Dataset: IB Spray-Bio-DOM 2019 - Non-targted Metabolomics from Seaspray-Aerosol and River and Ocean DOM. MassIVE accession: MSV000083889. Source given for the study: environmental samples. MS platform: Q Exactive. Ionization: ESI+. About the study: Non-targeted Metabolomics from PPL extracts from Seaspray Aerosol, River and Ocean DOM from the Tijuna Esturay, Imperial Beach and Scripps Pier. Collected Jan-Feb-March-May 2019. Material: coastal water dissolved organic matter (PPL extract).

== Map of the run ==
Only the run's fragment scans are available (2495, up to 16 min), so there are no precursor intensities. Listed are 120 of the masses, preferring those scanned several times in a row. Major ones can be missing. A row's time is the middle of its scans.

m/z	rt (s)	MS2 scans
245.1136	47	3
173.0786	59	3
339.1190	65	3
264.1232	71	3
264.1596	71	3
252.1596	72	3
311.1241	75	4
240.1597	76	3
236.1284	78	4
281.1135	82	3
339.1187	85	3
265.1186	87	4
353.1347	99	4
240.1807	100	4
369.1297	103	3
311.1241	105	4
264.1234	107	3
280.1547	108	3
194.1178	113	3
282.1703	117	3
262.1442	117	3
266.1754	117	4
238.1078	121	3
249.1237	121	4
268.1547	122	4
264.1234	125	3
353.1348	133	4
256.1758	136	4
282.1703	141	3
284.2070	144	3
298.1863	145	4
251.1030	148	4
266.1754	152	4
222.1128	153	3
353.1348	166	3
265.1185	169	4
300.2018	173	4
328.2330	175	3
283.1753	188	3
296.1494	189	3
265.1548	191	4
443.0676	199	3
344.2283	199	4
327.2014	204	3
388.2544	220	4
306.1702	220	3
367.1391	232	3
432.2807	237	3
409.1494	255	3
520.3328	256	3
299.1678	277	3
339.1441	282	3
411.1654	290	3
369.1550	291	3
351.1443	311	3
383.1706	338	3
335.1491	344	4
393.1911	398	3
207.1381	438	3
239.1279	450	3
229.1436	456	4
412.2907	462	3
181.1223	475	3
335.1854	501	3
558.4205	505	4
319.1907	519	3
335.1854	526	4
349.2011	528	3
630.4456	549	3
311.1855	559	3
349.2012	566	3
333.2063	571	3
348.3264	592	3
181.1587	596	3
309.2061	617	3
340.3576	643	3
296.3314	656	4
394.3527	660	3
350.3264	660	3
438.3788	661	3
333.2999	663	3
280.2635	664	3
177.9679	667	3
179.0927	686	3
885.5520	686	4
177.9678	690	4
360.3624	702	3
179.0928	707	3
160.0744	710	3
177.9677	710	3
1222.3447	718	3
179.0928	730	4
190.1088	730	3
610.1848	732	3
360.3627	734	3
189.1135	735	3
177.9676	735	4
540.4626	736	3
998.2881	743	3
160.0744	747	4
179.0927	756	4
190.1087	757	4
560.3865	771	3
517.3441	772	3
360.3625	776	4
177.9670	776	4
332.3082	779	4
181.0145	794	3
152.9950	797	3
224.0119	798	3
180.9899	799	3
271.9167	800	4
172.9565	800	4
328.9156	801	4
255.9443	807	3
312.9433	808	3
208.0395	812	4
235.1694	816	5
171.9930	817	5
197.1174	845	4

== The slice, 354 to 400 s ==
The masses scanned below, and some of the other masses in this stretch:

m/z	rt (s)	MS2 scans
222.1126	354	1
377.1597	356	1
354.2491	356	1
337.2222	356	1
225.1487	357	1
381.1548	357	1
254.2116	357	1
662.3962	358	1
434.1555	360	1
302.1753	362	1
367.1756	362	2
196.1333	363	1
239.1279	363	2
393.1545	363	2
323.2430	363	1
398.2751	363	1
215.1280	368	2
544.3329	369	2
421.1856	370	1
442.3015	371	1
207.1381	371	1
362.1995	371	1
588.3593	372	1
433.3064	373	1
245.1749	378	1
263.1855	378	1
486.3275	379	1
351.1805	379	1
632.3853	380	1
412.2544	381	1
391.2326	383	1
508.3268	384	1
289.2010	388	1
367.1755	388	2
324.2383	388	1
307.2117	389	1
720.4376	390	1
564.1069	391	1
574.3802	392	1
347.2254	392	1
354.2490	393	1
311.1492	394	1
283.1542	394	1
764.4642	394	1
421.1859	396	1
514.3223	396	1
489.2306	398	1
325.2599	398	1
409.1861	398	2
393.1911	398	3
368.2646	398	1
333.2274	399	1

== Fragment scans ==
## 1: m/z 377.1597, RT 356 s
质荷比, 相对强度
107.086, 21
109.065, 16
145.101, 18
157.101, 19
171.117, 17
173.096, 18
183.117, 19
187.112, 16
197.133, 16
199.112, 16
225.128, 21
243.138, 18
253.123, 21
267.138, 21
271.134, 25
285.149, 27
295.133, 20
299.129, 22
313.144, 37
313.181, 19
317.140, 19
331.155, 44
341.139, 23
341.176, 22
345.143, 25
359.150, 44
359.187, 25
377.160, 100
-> The ion is C20H25O7+.
Annotated peaks:
- 377.160 = C20H25O7+ precursor
- 359.150 = C20H23O6+ loss of H2O
- 341.139 = C20H21O5+ loss of 2 H2O
- 331.155 = C19H23O5+ loss of CH2O2
- 313.144 = C19H21O4+ loss of CH2O2 + H2O
- 299.129 = C18H19O4+ loss of C2H6O3
- 295.133 = C19H19O3+
- 285.149 = C18H21O3+ loss of C2H4O4
- 271.134 = C17H19O3+
- 267.138 = C18H19O2+
- 253.123 = C17H17O2+
- 243.138 = C16H19O2+
- 225.128 = C16H17O+
- 199.112 = C14H15O+
- 197.133 = C15H17+
- 187.112 = C13H15O+
- 183.117 = C14H15+
- 173.096 = C12H13O+
- 171.117 = C13H15+
- 157.101 = C12H13+
- 145.101 = C11H13+
- 109.065 = C7H9O+
- 107.086 = C8H11+

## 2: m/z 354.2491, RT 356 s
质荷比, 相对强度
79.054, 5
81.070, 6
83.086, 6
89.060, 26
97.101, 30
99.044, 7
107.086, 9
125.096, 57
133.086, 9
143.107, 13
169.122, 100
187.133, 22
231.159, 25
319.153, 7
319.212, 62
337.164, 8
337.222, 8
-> Ion C16H36NO7+, likely [M+NH4]+ of C16H32O7; structure open.
Annotated peaks:
- 337.222 = C16H33O7+ loss of NH3
- 319.212 = C16H31O6+ loss of H2O + NH3
- 187.133 = C10H19O3+
- 169.122 = C10H17O2+
- 143.107 = C8H15O2+
- 133.086 = C6H13O3+
- 125.096 = C8H13O+
- 107.086 = C8H11+
- 99.044 = C5H7O2+
- 97.101 = C7H13+
- 89.060 = C4H9O2+
- 83.086 = C6H11+
- 81.070 = C6H9+
- 79.054 = C6H7+

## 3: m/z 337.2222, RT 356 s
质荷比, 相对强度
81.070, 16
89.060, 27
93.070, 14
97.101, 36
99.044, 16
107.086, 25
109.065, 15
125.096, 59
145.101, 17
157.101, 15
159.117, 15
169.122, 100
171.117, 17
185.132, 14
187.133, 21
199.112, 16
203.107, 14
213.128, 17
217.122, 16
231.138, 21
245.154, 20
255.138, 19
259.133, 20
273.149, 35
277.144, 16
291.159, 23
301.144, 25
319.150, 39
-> Elutes with scan 2, and together they fit one molecule, C16H32O7, as [M+NH4]+ there and [M+H]+ here. That would make the ion C16H33O7+.
Annotated peaks:
- 187.133 = C10H19O3+
- 185.132 = C14H17+
- 171.117 = C13H15+
- 169.122 = C10H17O2+
- 159.117 = C12H15+
- 157.101 = C12H13+
- 145.101 = C11H13+
- 125.096 = C8H13O+
- 109.065 = C7H9O+
- 107.086 = C8H11+
- 99.044 = C5H7O2+
- 97.101 = C7H13+
- 93.070 = C7H9+
- 89.060 = C4H9O2+
- 81.070 = C6H9+

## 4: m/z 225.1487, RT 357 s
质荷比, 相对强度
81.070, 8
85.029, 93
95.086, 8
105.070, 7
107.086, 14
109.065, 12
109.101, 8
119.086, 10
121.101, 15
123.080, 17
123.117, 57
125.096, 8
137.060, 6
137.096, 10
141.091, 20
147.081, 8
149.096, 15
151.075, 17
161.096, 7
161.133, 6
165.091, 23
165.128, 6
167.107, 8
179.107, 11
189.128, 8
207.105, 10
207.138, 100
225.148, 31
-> The ion is C13H21O3+.
Annotated peaks:
- 225.148 = C13H21O3+ precursor
- 207.138 = C13H19O2+ loss of H2O
- 189.128 = C13H17O+ loss of 2 H2O
- 179.107 = C11H15O2+ loss of C2H6O
- 167.107 = C10H15O2+ loss of C3H6O
- 165.128 = C11H17O+ loss of C2H4O2
- 165.091 = C10H13O2+ loss of C3H8O
- 161.133 = C12H17+ loss of CH2O2 + H2O
- 161.096 = C11H13O+
- 151.075 = C9H11O2+ loss of C4H10O
- 149.096 = C10H13O+ loss of C3H8O2
- 147.081 = C10H11O+
- 141.091 = C8H13O2+ loss of C5H8O
- 137.096 = C9H13O+ loss of C4H8O2
- 137.060 = C8H9O2+ loss of C5H12O
- 125.096 = C8H13O+
- 123.117 = C9H15+
- 123.080 = C8H11O+
- 121.101 = C9H13+
- 119.086 = C9H11+
- 109.101 = C8H13+
- 109.065 = C7H9O+
- 107.086 = C8H11+
- 105.070 = C8H9+
- 95.086 = C7H11+
- 85.029 = C4H5O2+
- 81.070 = C6H9+

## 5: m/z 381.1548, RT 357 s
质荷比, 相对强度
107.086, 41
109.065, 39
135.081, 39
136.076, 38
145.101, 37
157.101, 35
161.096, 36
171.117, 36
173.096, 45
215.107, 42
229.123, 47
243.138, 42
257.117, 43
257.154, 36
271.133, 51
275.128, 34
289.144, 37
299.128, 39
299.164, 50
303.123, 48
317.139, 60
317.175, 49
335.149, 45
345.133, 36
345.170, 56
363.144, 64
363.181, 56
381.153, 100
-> Ion C19H25O8+, likely [M+H]+ of C19H24O8; structure open.
Annotated peaks:
- 381.153 = C19H25O8+ precursor
- 363.144 = C19H23O7+ loss of H2O
- 345.133 = C19H21O6+ loss of 2 H2O
- 335.149 = C18H23O6+ loss of CH2O2
- 317.139 = C18H21O5+ loss of CH2O2 + H2O
- 303.123 = C17H19O5+ loss of C2H6O3
- 299.128 = C18H19O4+
- 289.144 = C17H21O4+ loss of C2H4O4
- 275.128 = C16H19O4+
- 271.133 = C17H19O3+
- 257.154 = C17H21O2+
- 257.117 = C16H17O3+
- 243.138 = C16H19O2+
- 229.123 = C15H17O2+
- 215.107 = C14H15O2+
- 173.096 = C12H13O+
- 171.117 = C13H15+
- 161.096 = C11H13O+
- 157.101 = C12H13+
- 145.101 = C11H13+
- 135.081 = C9H11O+
- 109.065 = C7H9O+
- 107.086 = C8H11+

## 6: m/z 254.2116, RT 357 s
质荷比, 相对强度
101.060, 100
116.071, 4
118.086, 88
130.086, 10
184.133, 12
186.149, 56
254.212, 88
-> The ion is C15H28NO2+.
Annotated peaks:
- 254.212 = C15H28NO2+ precursor
- 186.149 = C10H20NO2+ loss of C5H8
- 184.133 = C10H18NO2+ loss of C5H10
- 130.086 = C6H12NO2+
- 118.086 = C5H12NO2+
- 116.071 = C5H10NO2+
- 101.060 = C5H9O2+

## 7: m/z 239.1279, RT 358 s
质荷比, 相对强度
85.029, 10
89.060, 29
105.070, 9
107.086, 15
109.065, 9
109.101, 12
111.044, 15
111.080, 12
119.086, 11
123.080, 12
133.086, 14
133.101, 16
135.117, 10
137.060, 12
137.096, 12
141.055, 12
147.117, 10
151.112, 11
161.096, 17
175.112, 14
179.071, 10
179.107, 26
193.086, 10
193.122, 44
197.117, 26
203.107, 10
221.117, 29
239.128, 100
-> Ion C13H19O4+, likely [M+H]+ of C13H18O4; structure open.
Annotated peaks:
- 239.128 = C13H19O4+ precursor
- 221.117 = C13H17O3+ loss of H2O
- 203.107 = C13H15O2+ loss of 2 H2O
- 197.117 = C11H17O3+ loss of C2H2O
- 193.122 = C12H17O2+ loss of CH2O2
- 193.086 = C11H13O3+ loss of C2H6O
- 179.107 = C11H15O2+ loss of C2H4O2
- 179.071 = C10H11O3+ loss of C3H8O
- 175.112 = C12H15O+ loss of CH2O2 + H2O
- 161.096 = C11H13O+ loss of C2H6O3
- 151.112 = C10H15O+ loss of C3H4O3
- 147.117 = C11H15+ loss of C2H4O4
- 141.055 = C7H9O3+ loss of C6H10O
- 137.096 = C9H13O+
- 137.060 = C8H9O2+
- 135.117 = C10H15+
- 133.101 = C10H13+
- 133.086 = C6H13O3+
- 123.080 = C8H11O+
- 119.086 = C9H11+
- 111.080 = C7H11O+
- 111.044 = C6H7O2+
- 109.101 = C8H13+
- 109.065 = C7H9O+
- 107.086 = C8H11+
- 105.070 = C8H9+
- 89.060 = C4H9O2+
- 85.029 = C4H5O2+

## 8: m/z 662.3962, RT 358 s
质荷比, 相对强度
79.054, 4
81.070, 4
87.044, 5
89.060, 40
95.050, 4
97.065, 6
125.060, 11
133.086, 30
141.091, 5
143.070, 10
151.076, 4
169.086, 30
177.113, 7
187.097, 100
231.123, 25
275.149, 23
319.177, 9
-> Ion C29H60NO15+, likely [M+NH4]+ of C29H56O15; structure open.
Ranked candidates for C29H56O15 [M+NH4]+:
- O=C(O)CCCCCC(=O)OCCOCCOCCOCCOCCOCCOCCOCCOCCOCCOCCO (in silico), p=0.06
- O=C(CCCCCC(=O)OCCOCCOCCOCCOCCOCCO)OCCOCCOCCOCCOCCO (in silico), p=0.04
- none of these, p=0.90
Annotated peaks:
- 275.149 = C13H23O6+
- 231.123 = C11H19O5+
- 187.097 = C9H15O4+
- 177.113 = C8H17O4+
- 169.086 = C9H13O3+
- 151.076 = C9H11O2+
- 143.070 = C7H11O3+
- 141.091 = C8H13O2+
- 133.086 = C6H13O3+
- 125.060 = C7H9O2+
- 97.065 = C6H9O+
- 95.050 = C6H7O+
- 89.060 = C4H9O2+
- 87.044 = C4H7O2+
- 81.070 = C6H9+
- 79.054 = C6H7+

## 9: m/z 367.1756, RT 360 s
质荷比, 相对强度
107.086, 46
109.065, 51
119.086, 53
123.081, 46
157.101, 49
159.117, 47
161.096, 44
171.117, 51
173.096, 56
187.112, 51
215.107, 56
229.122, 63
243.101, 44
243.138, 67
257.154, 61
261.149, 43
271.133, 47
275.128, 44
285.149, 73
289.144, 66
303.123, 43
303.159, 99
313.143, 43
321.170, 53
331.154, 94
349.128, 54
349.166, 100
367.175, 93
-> Ion C19H27O7+, likely [M+H]+ of C19H26O7; structure open.
Annotated peaks:
- 367.175 = C19H27O7+ precursor
- 349.166 = C19H25O6+ loss of H2O
- 331.154 = C19H23O5+ loss of 2 H2O
- 321.170 = C18H25O5+ loss of CH2O2
- 313.143 = C19H21O4+ loss of 3 H2O
- 303.159 = C18H23O4+ loss of CH2O2 + H2O
- 303.123 = C17H19O5+
- 289.144 = C17H21O4+ loss of C2H6O3
- 285.149 = C18H21O3+
- 275.128 = C16H19O4+ loss of C3H8O3
- 271.133 = C17H19O3+
- 261.149 = C16H21O3+
- 257.154 = C17H21O2+
- 243.138 = C16H19O2+
- 229.122 = C15H17O2+
- 215.107 = C14H15O2+
- 187.112 = C13H15O+
- 173.096 = C12H13O+
- 171.117 = C13H15+
- 161.096 = C11H13O+
- 159.117 = C12H15+
- 157.101 = C12H13+
- 123.081 = C8H11O+
- 119.086 = C9H11+
- 109.065 = C7H9O+
- 107.086 = C8H11+

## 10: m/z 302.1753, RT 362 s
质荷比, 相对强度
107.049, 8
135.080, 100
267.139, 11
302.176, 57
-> The ion is C18H24NO3+. Class: Benzene and substituted derivatives.
Annotated peaks:
- 302.176 = C18H24NO3+ precursor
- 267.139 = C18H19O2+ loss of H2O + NH3
- 135.080 = C9H11O+
- 107.049 = C7H7O+

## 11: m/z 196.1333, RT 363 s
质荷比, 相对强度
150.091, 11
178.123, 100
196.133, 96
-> The ion is C11H18NO2+.
Annotated peaks:
- 196.133 = C11H18NO2+ precursor
- 178.123 = C11H16NO+ loss of H2O
- 150.091 = C9H12NO+ loss of C2H6O

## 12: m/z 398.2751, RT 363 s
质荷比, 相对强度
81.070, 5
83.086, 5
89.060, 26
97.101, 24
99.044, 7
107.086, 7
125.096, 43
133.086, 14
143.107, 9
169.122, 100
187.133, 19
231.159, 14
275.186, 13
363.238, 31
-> Ion C18H40NO8+, likely [M+NH4]+ of C18H36O8; structure open.
Annotated peaks:
- 363.238 = C18H35O7+ loss of H2O + NH3
- 187.133 = C10H19O3+
- 169.122 = C10H17O2+
- 143.107 = C8H15O2+
- 133.086 = C6H13O3+
- 125.096 = C8H13O+
- 107.086 = C8H11+
- 99.044 = C5H7O2+
- 97.101 = C7H13+
- 89.060 = C4H9O2+
- 83.086 = C6H11+
- 81.070 = C6H9+

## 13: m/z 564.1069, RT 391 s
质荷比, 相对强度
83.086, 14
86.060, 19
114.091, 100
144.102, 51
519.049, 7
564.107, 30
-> Small ions: 144.102 C7H14NO2+, 114.091 C6H12NO+, 86.060 C4H8NO+, 83.086 C6H11+.

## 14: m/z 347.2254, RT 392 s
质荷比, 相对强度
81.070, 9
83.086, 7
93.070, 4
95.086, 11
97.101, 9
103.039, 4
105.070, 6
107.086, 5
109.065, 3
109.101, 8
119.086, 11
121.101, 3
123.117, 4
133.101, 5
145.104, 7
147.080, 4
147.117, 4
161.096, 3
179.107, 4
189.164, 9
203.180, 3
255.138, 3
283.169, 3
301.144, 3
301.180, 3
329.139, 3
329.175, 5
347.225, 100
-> Formula candidates: C18H35O4S+, score 0.24. Small ions: 147.117 C11H15+, 133.101 C10H13+, 123.117 C9H15+, 121.101 C9H13+, 119.086 C9H11+, 109.101 C8H13+, 109.065 C7H9O+, 107.086 C8H11+, 105.070 C8H9+, 103.039 C4H7O3+, 97.101 C7H13+, 95.086 C7H11+, 93.070 C7H9+, 83.086 C6H11+, 81.070 C6H9+.

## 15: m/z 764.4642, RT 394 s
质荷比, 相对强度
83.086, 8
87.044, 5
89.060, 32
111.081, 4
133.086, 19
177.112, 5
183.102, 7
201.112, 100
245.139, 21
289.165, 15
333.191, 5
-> Ion C34H70NO17+, likely [M+NH4]+ of C34H66O17; structure open.
Ranked candidates for C34H66O17 [M+NH4]+:
- O=C(O)CCCCCCC(=O)OCCOCCOCCOCCOCCOCCOCCOCCOCCOCCOCCOCCOCCO (in silico), p=0.15
- none of these, p=0.85
Annotated peaks:
- 333.191 = C16H29O7+
- 289.165 = C14H25O6+
- 245.139 = C12H21O5+
- 201.112 = C10H17O4+
- 183.102 = C10H15O3+
- 177.112 = C8H17O4+
- 133.086 = C6H13O3+
- 111.081 = C7H11O+
- 89.060 = C4H9O2+
- 87.044 = C4H7O2+
- 83.086 = C6H11+

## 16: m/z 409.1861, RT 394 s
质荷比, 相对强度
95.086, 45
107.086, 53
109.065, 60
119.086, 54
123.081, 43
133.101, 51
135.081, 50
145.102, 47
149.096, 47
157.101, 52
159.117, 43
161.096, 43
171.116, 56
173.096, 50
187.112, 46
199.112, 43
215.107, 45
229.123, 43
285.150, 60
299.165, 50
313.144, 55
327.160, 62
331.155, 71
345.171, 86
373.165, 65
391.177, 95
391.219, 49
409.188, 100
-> Ion C21H29O8+, likely [M+H]+ of C21H28O8; structure open.
Annotated peaks:
- 409.188 = C21H29O8+ precursor
- 373.165 = C21H25O6+ loss of 2 H2O
- 345.171 = C20H25O5+ loss of CH2O2 + H2O
- 331.155 = C19H23O5+ loss of C2H6O3
- 327.160 = C20H23O4+
- 313.144 = C19H21O4+
- 299.165 = C19H23O3+
- 285.150 = C18H21O3+
- 229.123 = C15H17O2+
- 215.107 = C14H15O2+
- 199.112 = C14H15O+
- 187.112 = C13H15O+
- 173.096 = C12H13O+
- 171.116 = C13H15+
- 161.096 = C11H13O+
- 159.117 = C12H15+
- 157.101 = C12H13+
- 149.096 = C10H13O+
- 145.102 = C11H13+
- 135.081 = C9H11O+
- 133.101 = C10H13+
- 123.081 = C8H11O+
- 119.086 = C9H11+
- 109.065 = C7H9O+
- 107.086 = C8H11+
- 95.086 = C7H11+

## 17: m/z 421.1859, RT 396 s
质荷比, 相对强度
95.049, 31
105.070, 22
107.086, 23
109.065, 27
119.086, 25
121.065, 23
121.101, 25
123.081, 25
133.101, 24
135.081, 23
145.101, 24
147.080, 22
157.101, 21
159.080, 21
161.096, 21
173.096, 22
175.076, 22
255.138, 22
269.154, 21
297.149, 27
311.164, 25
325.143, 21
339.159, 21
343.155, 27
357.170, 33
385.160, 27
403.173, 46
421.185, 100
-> Ion C22H29O8+, likely [M+H]+ of C22H28O8; structure open.
Ranked candidates for C22H28O8 [M+H]+:
- CC1CC12C(=O)C1=C(C(=O)C2O)C2(C)CCCC(C)(CC(=O)O)C2C(O)C1OC=O, p=0.10
- none of these, p=0.90
Annotated peaks:
- 421.185 = C22H29O8+ precursor
- 357.170 = C21H25O5+ loss of CH2O2 + H2O
- 343.155 = C20H23O5+ loss of C2H6O3
- 339.159 = C21H23O4+
- 325.143 = C20H21O4+
- 311.164 = C20H23O3+
- 297.149 = C19H21O3+
- 269.154 = C18H21O2+
- 255.138 = C17H19O2+
- 175.076 = C11H11O2+
- 173.096 = C12H13O+
- 161.096 = C11H13O+
- 159.080 = C11H11O+
- 157.101 = C12H13+
- 147.080 = C10H11O+
- 145.101 = C11H13+
- 135.081 = C9H11O+
- 133.101 = C10H13+
- 123.081 = C8H11O+
- 121.101 = C9H13+
- 121.065 = C8H9O+
- 119.086 = C9H11+
- 109.065 = C7H9O+
- 107.086 = C8H11+
- 105.070 = C8H9+
- 95.049 = C6H7O+

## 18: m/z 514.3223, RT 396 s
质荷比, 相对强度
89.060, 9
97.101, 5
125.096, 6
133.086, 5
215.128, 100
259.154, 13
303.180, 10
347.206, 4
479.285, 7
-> Ion C23H48NO11+, likely [M+NH4]+ of C23H44O11; structure open.
Ranked candidates for C23H44O11 [M+NH4]+:
- O=C(O)CCCCCCCC(=O)OCCOCCOCCOCCOCCOCCOCCO (in silico), p=0.15
- O=C(CCCCCCCC(=O)OCCOCCOCCOCCO)OCCOCCOCCO (in silico), p=0.07
- none of these, p=0.78
Annotated peaks:
- 479.285 = C23H43O10+ loss of H2O + NH3
- 259.154 = C13H23O5+
- 215.128 = C11H19O4+
- 133.086 = C6H13O3+
- 125.096 = C8H13O+
- 97.101 = C7H13+
- 89.060 = C4H9O2+

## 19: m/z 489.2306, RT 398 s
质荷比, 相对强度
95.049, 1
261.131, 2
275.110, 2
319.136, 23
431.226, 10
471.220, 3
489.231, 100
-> Ion C21H38NaO11+, likely [M+Na]+ of C21H38O11; structure open. This ion alone may not settle the call.
Annotated peaks:
- 489.231 = C21H38NaO11+ precursor
- 471.220 = C21H36NaO10+ loss of H2O
- 431.226 = C19H36NaO9+ loss of C2H2O2
- 319.136 = C12H24NaO8+
- 275.110 = C10H20NaO7+
- 261.131 = C10H22NaO6+
- 95.049 = C6H7O+

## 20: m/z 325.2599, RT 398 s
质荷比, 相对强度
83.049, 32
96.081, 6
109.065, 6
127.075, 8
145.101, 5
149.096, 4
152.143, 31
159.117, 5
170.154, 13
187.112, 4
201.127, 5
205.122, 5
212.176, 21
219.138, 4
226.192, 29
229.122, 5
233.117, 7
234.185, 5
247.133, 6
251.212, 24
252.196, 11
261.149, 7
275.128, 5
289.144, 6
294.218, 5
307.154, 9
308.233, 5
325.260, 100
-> Tentative composition C17H33N4O2+.
Annotated peaks:
- 325.260 = C17H33N4O2+ precursor
- 308.233 = C17H30N3O2+ loss of NH3
- 294.218 = C16H28N3O2+ loss of CH5N
- 252.196 = C15H26NO2+ loss of C2H7N3
- 251.212 = C15H27N2O+ loss of C2H6N2O
- 234.185 = C15H24NO+ loss of C2H9N3O
- 226.192 = C12H24N3O+ loss of C5H9NO
- 212.176 = C11H22N3O+
- 170.154 = C10H20NO+
- 159.117 = C12H15+
- 152.143 = C10H18N+
- 149.096 = C10H13O+
- 145.101 = C11H13+
- 127.075 = C7H11O2+
- 109.065 = C7H9O+
- 96.081 = C6H10N+
- 83.049 = C5H7O+

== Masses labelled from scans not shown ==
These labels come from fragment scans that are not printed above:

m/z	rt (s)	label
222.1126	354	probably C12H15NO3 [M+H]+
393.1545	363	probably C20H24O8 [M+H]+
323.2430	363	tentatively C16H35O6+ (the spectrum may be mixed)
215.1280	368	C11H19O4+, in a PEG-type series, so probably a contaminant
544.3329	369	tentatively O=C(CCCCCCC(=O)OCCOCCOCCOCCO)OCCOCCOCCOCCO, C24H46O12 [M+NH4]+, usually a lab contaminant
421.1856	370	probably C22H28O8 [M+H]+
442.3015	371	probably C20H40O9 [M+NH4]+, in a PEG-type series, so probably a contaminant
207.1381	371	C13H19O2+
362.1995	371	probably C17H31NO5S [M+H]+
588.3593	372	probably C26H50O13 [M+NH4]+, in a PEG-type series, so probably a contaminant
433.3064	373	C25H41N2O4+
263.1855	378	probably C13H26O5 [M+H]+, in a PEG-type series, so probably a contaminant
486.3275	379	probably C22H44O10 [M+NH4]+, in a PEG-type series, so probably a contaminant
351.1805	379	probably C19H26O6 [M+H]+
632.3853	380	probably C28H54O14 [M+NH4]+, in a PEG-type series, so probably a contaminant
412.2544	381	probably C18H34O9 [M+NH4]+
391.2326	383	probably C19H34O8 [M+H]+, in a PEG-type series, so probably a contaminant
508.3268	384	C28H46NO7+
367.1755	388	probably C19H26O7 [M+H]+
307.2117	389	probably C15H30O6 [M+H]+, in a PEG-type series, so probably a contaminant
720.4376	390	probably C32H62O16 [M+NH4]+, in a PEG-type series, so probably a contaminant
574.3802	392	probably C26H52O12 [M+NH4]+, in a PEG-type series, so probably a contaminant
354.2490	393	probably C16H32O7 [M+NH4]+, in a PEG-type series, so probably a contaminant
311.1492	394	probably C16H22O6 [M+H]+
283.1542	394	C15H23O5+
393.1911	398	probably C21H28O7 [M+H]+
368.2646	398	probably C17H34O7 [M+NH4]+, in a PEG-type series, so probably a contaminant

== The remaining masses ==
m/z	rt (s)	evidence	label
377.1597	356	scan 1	C20H25O7+
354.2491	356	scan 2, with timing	probably [M+NH4]+ of the molecule that gives 337.2222 (C16H32O7)
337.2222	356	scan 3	probably C16H32O7 [M+H]+
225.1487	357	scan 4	C13H21O3+
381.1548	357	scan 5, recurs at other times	probably C19H24O8 [M+H]+ (perhaps background, or a peak's tail)
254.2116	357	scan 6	C15H28NO2+
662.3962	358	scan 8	probably C29H56O15 [M+NH4]+, in a PEG-type series, so probably a contaminant
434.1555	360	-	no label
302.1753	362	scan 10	C18H24NO3+
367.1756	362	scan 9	probably C19H26O7 [M+H]+
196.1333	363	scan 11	C11H18NO2+
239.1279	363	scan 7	probably C13H18O4 [M+H]+
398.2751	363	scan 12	probably C18H36O8 [M+NH4]+, in a PEG-type series, so probably a contaminant
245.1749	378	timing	probably [M+H-H2O]+ of the molecule that gives 263.1855 (C13H26O5), in a PEG-type series, so probably a contaminant
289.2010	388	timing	probably [M+H-H2O]+ of the molecule that gives 307.2117 (C15H30O6), in a PEG-type series, so probably a contaminant
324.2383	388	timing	probably [M+NH4]+ of the molecule that gives 307.2117 (C15H30O6), in a PEG-type series, so probably a contaminant
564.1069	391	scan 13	no label
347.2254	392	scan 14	no label
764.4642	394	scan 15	probably C34H66O17 [M+NH4]+, in a PEG-type series, so probably a contaminant
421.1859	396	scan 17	probably C22H28O8 [M+H]+
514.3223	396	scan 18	probably C23H44O11 [M+NH4]+, in a PEG-type series, so probably a contaminant
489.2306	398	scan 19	probably C21H38O11 [M+Na]+
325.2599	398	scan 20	tentatively C17H33N4O2+
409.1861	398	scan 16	probably C21H28O8 [M+H]+
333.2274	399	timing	probably [M+H-H2O]+ of the molecule that gives 368.2646 (C17H34O7), in a PEG-type series, so probably a contaminant

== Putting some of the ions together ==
- At 356 s, 2 masses probably come from one molecule, C16H32O7: 337.2222 [M+H]+ and 354.2491 [M+NH4]+.
- At 378 s, 2 masses probably come from one molecule, C13H26O5, in a PEG-type series, so probably a contaminant: 263.1855 [M+H]+ and 245.1749 [M+H-H2O]+.
- At 389 s, 3 masses probably come from one molecule, C15H30O6, in a PEG-type series, so probably a contaminant: 307.2117 [M+H]+, 324.2383 [M+NH4]+ and 289.2010 [M+H-H2O]+.
- At 398 s, 2 masses probably come from one molecule, C17H34O7, in a PEG-type series, so probably a contaminant: 368.2646 [M+NH4]+ and 333.2274 [M+H-H2O]+.